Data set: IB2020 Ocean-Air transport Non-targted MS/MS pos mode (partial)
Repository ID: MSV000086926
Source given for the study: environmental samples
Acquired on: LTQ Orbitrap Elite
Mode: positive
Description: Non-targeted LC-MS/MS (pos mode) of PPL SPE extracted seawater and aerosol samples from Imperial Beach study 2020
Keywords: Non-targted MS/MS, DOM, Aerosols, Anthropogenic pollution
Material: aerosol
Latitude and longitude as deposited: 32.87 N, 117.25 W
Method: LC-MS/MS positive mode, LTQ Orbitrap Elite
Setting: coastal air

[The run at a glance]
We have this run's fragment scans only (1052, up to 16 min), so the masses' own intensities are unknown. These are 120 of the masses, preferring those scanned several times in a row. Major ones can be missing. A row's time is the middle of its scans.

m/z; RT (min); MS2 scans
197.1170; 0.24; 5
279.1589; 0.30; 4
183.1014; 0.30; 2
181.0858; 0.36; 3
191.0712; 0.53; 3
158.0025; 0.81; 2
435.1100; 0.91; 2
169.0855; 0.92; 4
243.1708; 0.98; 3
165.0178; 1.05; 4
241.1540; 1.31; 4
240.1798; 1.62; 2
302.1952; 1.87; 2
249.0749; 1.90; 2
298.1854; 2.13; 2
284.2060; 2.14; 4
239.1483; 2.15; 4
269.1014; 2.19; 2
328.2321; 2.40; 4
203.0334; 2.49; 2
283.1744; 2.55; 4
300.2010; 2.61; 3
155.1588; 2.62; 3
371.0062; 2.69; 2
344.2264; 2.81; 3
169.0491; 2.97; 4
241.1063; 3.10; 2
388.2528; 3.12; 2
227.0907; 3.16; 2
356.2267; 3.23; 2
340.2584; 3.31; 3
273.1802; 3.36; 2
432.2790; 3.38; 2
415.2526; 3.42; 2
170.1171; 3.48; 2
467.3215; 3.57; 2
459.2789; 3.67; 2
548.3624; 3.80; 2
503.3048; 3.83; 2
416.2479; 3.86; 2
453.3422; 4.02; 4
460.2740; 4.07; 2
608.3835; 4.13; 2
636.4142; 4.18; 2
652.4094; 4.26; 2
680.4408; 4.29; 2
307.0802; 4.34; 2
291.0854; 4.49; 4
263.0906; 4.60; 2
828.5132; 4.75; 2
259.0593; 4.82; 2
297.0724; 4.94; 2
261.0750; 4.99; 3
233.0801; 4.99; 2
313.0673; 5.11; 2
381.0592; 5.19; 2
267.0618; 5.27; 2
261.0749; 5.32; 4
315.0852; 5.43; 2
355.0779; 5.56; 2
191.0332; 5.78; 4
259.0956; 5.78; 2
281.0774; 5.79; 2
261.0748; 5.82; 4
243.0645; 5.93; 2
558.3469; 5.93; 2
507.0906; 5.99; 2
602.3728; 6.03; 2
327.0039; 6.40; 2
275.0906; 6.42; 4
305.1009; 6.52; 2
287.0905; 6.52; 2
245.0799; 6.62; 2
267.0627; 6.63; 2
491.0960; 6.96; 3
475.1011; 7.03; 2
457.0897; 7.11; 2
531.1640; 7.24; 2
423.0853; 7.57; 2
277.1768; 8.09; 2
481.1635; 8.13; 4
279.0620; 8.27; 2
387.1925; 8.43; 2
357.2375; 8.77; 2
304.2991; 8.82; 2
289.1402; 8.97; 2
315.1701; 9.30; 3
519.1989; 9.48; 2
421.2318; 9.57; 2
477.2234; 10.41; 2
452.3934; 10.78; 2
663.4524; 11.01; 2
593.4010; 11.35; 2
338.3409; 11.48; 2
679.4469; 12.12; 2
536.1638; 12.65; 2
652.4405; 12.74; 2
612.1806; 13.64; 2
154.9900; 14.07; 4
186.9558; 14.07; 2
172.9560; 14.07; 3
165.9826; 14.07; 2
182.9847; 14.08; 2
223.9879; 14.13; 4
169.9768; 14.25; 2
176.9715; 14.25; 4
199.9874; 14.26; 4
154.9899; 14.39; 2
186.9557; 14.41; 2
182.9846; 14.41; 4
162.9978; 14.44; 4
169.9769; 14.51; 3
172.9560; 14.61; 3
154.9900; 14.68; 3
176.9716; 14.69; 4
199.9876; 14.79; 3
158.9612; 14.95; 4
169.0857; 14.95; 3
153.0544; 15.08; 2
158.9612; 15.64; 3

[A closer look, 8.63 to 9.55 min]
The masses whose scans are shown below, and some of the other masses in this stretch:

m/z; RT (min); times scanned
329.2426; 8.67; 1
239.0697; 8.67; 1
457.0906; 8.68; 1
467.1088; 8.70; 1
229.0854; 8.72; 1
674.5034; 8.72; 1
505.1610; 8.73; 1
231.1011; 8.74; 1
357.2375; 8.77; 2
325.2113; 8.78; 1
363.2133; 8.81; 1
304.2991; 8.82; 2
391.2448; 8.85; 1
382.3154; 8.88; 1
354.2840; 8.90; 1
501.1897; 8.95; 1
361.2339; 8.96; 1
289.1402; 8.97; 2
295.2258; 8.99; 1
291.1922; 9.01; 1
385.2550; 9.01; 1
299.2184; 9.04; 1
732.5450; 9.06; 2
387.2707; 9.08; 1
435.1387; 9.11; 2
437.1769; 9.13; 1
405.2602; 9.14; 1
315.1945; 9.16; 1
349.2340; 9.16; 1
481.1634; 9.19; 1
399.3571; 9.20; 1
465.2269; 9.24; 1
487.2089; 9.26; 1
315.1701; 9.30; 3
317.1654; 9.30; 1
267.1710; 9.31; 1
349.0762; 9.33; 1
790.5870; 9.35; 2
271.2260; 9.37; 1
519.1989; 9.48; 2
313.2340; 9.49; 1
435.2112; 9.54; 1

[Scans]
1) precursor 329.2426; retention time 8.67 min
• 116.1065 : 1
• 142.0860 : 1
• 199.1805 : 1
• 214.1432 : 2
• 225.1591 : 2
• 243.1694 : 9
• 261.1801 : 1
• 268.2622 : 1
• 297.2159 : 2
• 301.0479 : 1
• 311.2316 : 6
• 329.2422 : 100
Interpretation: Likely formula C17H32N2O4 ([M+H]+, ion C17H33N2O4+).
Annotated peaks:
  116.1065: C6H14NO+
  142.0860: C7H12NO2+
  199.1805: C11H23N2O+
  214.1432: C11H20NO3+
  225.1591: C12H21N2O2+
  243.1694: C12H23N2O3+
  261.1801: C12H25N2O4+
  297.2159: C16H29N2O3+
  311.2316: C17H31N2O3+
  329.2422: C17H33N2O4+ precursor

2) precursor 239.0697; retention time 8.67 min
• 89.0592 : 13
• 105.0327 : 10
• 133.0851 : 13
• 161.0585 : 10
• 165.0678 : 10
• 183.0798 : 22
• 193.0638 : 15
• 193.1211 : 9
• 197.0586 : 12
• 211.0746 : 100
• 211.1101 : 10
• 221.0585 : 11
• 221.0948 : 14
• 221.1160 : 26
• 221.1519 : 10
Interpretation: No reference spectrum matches. Ranked ion formulas (unconfirmed): C15H11O3+, score 0.93. Assuming C15H11O3+: assigned product ions: 221.0585 C15H9O2+, 211.0746 C14H11O2+, 197.0586 C13H9O2+, 193.0638 C14H9O+, 183.0798 C13H11O+, 105.0327 C7H5O+. Neutral losses: H2O to 221.0585, CO to 211.0746, C2H2O to 197.0586, CH2O2 to 193.0638.

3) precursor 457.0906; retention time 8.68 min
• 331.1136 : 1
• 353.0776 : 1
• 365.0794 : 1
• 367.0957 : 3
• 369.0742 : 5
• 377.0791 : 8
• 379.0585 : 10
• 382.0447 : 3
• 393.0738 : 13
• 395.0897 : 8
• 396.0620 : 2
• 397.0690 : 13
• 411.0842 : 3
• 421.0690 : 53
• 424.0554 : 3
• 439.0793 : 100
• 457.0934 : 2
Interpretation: Composition C26H17O8+; not identified further.
Annotated peaks:
  369.0742: C23H13O5+
  377.0791: C25H13O4+
  393.0738: C25H13O5+
  395.0897: C25H15O5+
  397.0690: C24H13O6+
  439.0793: C26H15O7+
  457.0934: C26H17O8+ precursor

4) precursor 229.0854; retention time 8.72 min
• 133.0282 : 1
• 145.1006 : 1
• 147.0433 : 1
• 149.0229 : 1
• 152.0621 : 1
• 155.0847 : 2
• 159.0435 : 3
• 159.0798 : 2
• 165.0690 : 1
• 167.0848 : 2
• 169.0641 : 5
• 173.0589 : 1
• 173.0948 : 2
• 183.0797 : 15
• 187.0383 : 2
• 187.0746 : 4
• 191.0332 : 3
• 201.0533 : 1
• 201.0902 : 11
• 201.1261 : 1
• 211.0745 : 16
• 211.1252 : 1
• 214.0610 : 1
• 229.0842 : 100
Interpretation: Likely formula C14H12O3 ([M+H]+, ion C14H13O3+).
Annotated peaks:
  133.0282: C8H5O2+
  145.1006: C11H13+
  147.0433: C9H7O2+
  155.0847: C12H11+
  159.0435: C10H7O2+
  159.0798: C11H11O+
  165.0690: C13H9+
  167.0848: C13H11+
  169.0641: C12H9O+
  173.0948: C12H13O+
  183.0797: C13H11O+
  187.0383: C11H7O3+
  187.0746: C12H11O2+
  201.0533: C12H9O3+
  201.0902: C13H13O2+
  211.0745: C14H11O2+
  229.0842: C14H13O3+ precursor

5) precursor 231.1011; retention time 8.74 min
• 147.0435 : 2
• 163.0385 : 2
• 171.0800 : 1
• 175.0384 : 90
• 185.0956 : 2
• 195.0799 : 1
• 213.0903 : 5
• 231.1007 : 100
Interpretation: Composition C14H15O3+; not identified further.
Annotated peaks:
  175.0384: C10H7O3+
  213.0903: C14H13O2+
  231.1007: C14H15O3+ precursor

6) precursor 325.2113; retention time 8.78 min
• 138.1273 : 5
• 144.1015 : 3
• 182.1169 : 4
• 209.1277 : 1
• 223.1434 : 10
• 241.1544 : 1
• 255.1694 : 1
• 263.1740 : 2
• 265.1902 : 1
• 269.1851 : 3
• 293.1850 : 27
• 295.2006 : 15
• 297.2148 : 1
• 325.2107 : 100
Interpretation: Composition C17H29N2O4+; not identified further.
Annotated peaks:
  138.1273: C9H16N+
  144.1015: C7H14NO2+
  182.1169: C10H16NO2+
  209.1277: C11H17N2O2+
  223.1434: C12H19N2O2+
  255.1694: C13H23N2O3+
  263.1740: C15H23N2O2+
  269.1851: C14H25N2O3+
  293.1850: C16H25N2O3+
  295.2006: C16H27N2O3+
  325.2107: C17H29N2O4+ precursor

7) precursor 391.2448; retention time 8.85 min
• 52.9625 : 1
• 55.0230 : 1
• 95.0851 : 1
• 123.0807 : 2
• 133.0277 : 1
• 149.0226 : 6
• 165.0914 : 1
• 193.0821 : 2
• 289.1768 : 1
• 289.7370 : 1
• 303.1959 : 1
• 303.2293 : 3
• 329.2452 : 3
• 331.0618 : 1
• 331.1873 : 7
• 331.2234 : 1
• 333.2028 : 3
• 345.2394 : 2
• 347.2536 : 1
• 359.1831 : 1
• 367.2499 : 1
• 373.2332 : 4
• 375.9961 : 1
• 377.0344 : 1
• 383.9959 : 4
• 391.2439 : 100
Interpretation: Likely formula C21H36O5 ([M+Na]+, ion C21H36NaO5+).
Annotated peaks:
  95.0851: C7H11+
  123.0807: C8H11O+
  133.0277: C8H5O2+
  149.0226: C8H5O3+
  193.0821: C9H14NaO3+
  289.1768: C16H26NaO3+
  331.1873: C18H28NaO4+
  331.2234: C19H32NaO3+
  333.2028: C18H30NaO4+
  345.2394: C20H34NaO3+
  347.2536: C20H36NaO3+
  373.2332: C21H34NaO4+
  391.2439: C21H36NaO5+ precursor

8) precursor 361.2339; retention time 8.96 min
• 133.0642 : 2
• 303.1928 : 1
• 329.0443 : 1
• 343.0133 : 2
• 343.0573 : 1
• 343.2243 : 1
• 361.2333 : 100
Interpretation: Ion formula probably C20H34NaO4+.

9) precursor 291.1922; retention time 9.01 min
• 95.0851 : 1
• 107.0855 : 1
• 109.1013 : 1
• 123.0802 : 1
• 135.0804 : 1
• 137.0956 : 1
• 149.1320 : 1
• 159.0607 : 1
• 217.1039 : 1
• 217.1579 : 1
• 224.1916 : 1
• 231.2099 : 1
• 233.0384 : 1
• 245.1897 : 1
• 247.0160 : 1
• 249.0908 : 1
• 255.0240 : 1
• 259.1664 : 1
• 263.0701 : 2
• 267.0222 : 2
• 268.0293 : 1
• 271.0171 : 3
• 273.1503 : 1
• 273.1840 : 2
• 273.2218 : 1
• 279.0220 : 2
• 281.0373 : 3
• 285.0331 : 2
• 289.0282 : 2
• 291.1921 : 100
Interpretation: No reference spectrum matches. Formula: undetermined. Neutral losses: CH4O to 259.1664. Fragments with one fitting formula: 149.1320 C11H17+, 137.0956 C9H13O+, 123.0802 C8H11O+, 107.0855 C8H11+, 95.0851 C7H11+.

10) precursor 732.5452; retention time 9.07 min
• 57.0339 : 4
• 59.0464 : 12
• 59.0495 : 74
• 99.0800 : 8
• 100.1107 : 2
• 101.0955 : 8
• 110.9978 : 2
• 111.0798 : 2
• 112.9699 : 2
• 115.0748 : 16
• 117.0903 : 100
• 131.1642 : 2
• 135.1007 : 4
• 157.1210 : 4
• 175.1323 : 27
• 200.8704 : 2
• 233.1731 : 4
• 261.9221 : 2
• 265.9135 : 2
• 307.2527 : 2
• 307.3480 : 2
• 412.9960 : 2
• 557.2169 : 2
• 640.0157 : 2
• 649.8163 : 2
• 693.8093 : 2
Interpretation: Likely PPG (12), CC(O)COC(C)COC(C)COC(C)COC(C)COC(C)COC(C)COC(C)COC(C)COC(C)COC(C)COC(C)CO (C36H74O13, [M+NH4]+). Likely class: Organooxygen compounds.
Candidates for C36H74O13 [M+NH4]+, with the chance of each:
  PPG (12), CC(O)COC(C)COC(C)COC(C)COC(C)COC(C)COC(C)COC(C)COC(C)COC(C)COC(C)COC(C)CO 0.88
  something else 0.12
Annotated peaks:
  59.0495: C3H7O+
  99.0800: C6H11O+
  101.0955: C6H13O+
  115.0748: C6H11O2+
  117.0903: C6H13O2+
  135.1007: C6H15O3+
  175.1323: C9H19O3+
  233.1731: C12H25O4+

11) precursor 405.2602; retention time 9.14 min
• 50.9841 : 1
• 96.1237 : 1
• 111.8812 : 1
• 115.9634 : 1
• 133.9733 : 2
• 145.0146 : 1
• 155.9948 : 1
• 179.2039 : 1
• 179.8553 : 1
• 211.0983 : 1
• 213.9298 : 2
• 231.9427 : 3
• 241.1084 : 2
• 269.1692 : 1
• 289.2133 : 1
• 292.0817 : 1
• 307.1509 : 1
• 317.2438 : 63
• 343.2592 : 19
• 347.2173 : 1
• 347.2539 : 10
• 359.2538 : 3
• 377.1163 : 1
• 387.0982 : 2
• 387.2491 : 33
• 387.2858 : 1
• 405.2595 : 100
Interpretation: Likely formula C22H38O5 ([M+Na]+, ion C22H38NaO5+).
Annotated peaks:
  317.2438: C19H34NaO2+
  343.2592: C21H36NaO2+
  347.2539: C20H36NaO3+
  359.2538: C21H36NaO3+
  387.2491: C22H36NaO4+
  405.2595: C22H38NaO5+ precursor

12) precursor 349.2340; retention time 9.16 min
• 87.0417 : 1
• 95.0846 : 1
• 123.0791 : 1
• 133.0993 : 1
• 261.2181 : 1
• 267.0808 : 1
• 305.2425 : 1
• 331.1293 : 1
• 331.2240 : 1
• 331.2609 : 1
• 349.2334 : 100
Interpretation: Ion formula probably C19H34NaO4+.

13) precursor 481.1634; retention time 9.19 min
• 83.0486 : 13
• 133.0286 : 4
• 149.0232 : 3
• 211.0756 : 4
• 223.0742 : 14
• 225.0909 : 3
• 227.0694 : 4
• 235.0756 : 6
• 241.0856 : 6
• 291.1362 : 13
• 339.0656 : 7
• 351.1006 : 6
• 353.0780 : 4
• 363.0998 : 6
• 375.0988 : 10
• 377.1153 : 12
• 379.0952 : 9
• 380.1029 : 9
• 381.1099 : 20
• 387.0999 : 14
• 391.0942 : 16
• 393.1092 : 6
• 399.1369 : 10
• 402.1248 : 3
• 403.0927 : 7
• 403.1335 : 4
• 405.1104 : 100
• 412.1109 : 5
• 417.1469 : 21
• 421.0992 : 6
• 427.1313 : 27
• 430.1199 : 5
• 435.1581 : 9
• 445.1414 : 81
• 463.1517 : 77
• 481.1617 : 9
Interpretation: Ion formula probably C30H25O6+.
Annotated peaks:
  83.0486: C5H7O+
  133.0286: C8H5O2+
  223.0742: C15H11O2+
  241.0856: C15H13O3+
  291.1362: C20H19O2+
  351.1006: C24H15O3+
  363.0998: C25H15O3+
  377.1153: C26H17O3+
  379.0952: C25H15O4+
  381.1099: C25H17O4+
  387.0999: C27H15O3+
  391.0942: C26H15O4+
  399.1369: C29H19O2+
  405.1104: C27H17O4+
  417.1469: C29H21O3+
  427.1313: C30H19O3+
  435.1581: C29H23O4+
  445.1414: C30H21O4+
  463.1517: C30H23O5+
  481.1617: C30H25O6+ precursor

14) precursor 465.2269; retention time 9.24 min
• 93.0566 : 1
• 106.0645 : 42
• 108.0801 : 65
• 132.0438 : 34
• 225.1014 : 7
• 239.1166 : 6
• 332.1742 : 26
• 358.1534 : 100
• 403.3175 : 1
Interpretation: Likely formula C29H28N4O2 ([M+H]+, ion C29H29N4O2+). Likely class: Benzene and substituted derivatives.
Annotated peaks:
  106.0645: C7H8N+
  108.0801: C7H10N+
  132.0438: C8H6NO+
  225.1014: C14H13N2O+
  239.1166: C15H15N2O+
  332.1742: C21H22N3O+
  358.1534: C22H20N3O2+

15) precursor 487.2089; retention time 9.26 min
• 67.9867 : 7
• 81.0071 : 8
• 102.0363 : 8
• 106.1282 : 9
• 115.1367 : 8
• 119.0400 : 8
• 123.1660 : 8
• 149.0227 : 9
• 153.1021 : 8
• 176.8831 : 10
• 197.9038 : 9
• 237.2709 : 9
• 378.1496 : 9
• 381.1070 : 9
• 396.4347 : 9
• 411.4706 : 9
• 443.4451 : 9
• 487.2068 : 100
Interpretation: Appears at about the same time as scan 14, and together they fit one molecule, C29H28N4O2, as [M+H]+ there and [M+Na]+ here. So this ion is probably C29H28N4NaO2+.

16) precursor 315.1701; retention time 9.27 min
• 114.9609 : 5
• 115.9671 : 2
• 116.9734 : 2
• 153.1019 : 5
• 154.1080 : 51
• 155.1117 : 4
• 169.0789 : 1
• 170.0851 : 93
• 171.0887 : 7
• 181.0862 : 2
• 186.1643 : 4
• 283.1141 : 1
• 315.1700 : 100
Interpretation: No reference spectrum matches. Formula: undetermined. Fragments with one fitting formula: 154.1080 C6H12N5+, 153.1019 C8H13N2O+.

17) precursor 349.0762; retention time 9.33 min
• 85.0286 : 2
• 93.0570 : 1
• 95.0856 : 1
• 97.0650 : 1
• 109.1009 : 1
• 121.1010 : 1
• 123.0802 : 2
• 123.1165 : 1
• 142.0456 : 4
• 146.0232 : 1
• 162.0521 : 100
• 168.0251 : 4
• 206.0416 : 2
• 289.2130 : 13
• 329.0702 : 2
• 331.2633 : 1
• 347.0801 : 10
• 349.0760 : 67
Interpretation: Likely formula C15H10F6N2O ([M+H]+, ion C15H11F6N2O+). Likely class: Benzene and substituted derivatives.
Candidates for C15H10F6N2O [M+H]+, with the chance of each:
  1,3-bis[3-(trifluoromethyl)phenyl]urea, O=C(Nc1cccc(C(F)(F)F)c1)Nc1cccc(C(F)(F)F)c1 0.45
  something else 0.55
Annotated peaks:
  162.0521: C7H7F3N+
  168.0251: C8H4F2NO+
  349.0760: C15H11F6N2O+ precursor

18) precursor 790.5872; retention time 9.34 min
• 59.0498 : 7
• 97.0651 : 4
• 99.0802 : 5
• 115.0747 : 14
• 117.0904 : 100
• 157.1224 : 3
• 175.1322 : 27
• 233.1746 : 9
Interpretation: Likely CC(O)COC(C)COC(C)COC(C)COC(C)COC(C)COC(C)COC(C)COC(C)COC(C)COC(C)COC(C)COC(C)CO (C39H80O14, [M+NH4]+). Likely class: Organooxygen compounds.
Candidates for C39H80O14 [M+NH4]+, with the chance of each:
  CC(O)COC(C)COC(C)COC(C)COC(C)COC(C)COC(C)COC(C)COC(C)COC(C)COC(C)COC(C)COC(C)CO 0.76
  something else 0.24
Annotated peaks:
  59.0498: C3H7O+
  99.0802: C6H11O+
  115.0747: C6H11O2+
  117.0904: C6H13O2+
  175.1322: C9H19O3+
  233.1746: C12H25O4+

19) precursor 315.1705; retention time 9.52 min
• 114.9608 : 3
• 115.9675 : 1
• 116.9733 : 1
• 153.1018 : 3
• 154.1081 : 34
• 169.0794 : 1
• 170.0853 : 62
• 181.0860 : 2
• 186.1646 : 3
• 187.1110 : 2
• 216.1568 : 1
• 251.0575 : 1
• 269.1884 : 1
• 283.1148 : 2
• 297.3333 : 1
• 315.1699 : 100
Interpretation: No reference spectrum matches. Formula: undetermined. Fragments with one fitting formula: 154.1081 C6H12N5+, 153.1018 C8H13N2O+.

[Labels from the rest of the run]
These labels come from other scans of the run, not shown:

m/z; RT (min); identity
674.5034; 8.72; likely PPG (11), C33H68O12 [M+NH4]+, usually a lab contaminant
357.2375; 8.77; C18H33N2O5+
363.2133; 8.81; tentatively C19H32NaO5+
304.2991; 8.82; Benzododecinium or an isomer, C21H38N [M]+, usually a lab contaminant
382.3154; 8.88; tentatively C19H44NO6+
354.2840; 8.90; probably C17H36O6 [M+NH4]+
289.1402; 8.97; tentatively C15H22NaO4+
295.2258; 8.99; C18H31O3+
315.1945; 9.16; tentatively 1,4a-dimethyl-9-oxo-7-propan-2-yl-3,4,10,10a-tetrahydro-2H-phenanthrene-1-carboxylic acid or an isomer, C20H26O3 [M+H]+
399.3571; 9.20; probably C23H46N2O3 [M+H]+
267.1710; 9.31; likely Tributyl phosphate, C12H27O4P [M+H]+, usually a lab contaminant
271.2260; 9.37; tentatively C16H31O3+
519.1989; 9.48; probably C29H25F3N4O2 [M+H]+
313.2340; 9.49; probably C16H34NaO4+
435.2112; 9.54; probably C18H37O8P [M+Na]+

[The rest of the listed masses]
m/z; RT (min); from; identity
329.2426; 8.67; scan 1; probably C17H32N2O4 [M+H]+
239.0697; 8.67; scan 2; unknown
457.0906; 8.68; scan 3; C26H17O8+
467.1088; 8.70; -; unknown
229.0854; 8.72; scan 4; probably C14H12O3 [M+H]+
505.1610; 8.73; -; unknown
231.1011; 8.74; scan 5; C14H15O3+
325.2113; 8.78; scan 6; C17H29N2O4+
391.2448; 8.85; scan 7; probably C21H36O5 [M+Na]+
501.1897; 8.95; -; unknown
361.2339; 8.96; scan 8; tentatively C20H34NaO4+
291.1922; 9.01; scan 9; unknown
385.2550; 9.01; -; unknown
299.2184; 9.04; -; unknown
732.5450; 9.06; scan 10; likely PPG (12), C36H74O13 [M+NH4]+, usually a lab contaminant
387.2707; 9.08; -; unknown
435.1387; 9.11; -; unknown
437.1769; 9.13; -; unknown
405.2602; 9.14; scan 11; probably C22H38O5 [M+Na]+
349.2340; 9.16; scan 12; tentatively C19H34NaO4+
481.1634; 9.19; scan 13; tentatively C30H25O6+
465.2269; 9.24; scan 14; probably C29H28N4O2 [M+H]+
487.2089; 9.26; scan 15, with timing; probably [M+Na]+ of the molecule that gives 465.2269 (C29H28N4O2)
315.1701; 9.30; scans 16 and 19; unknown
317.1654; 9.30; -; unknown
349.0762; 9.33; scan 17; probably C15H10F6N2O [M+H]+
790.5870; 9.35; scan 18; likely CC(O)COC(C)COC(C)COC(C)COC(C)COC(C)COC(C)COC(C)COC(C)COC(C)COC(C)COC(C)COC(C)CO, C39H80O14 [M+NH4]+, usually a lab contaminant

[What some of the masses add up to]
- At 9.24 min, 2 masses probably come from one molecule, C29H28N4O2: 465.2269 [M+H]+ and 487.2089 [M+Na]+.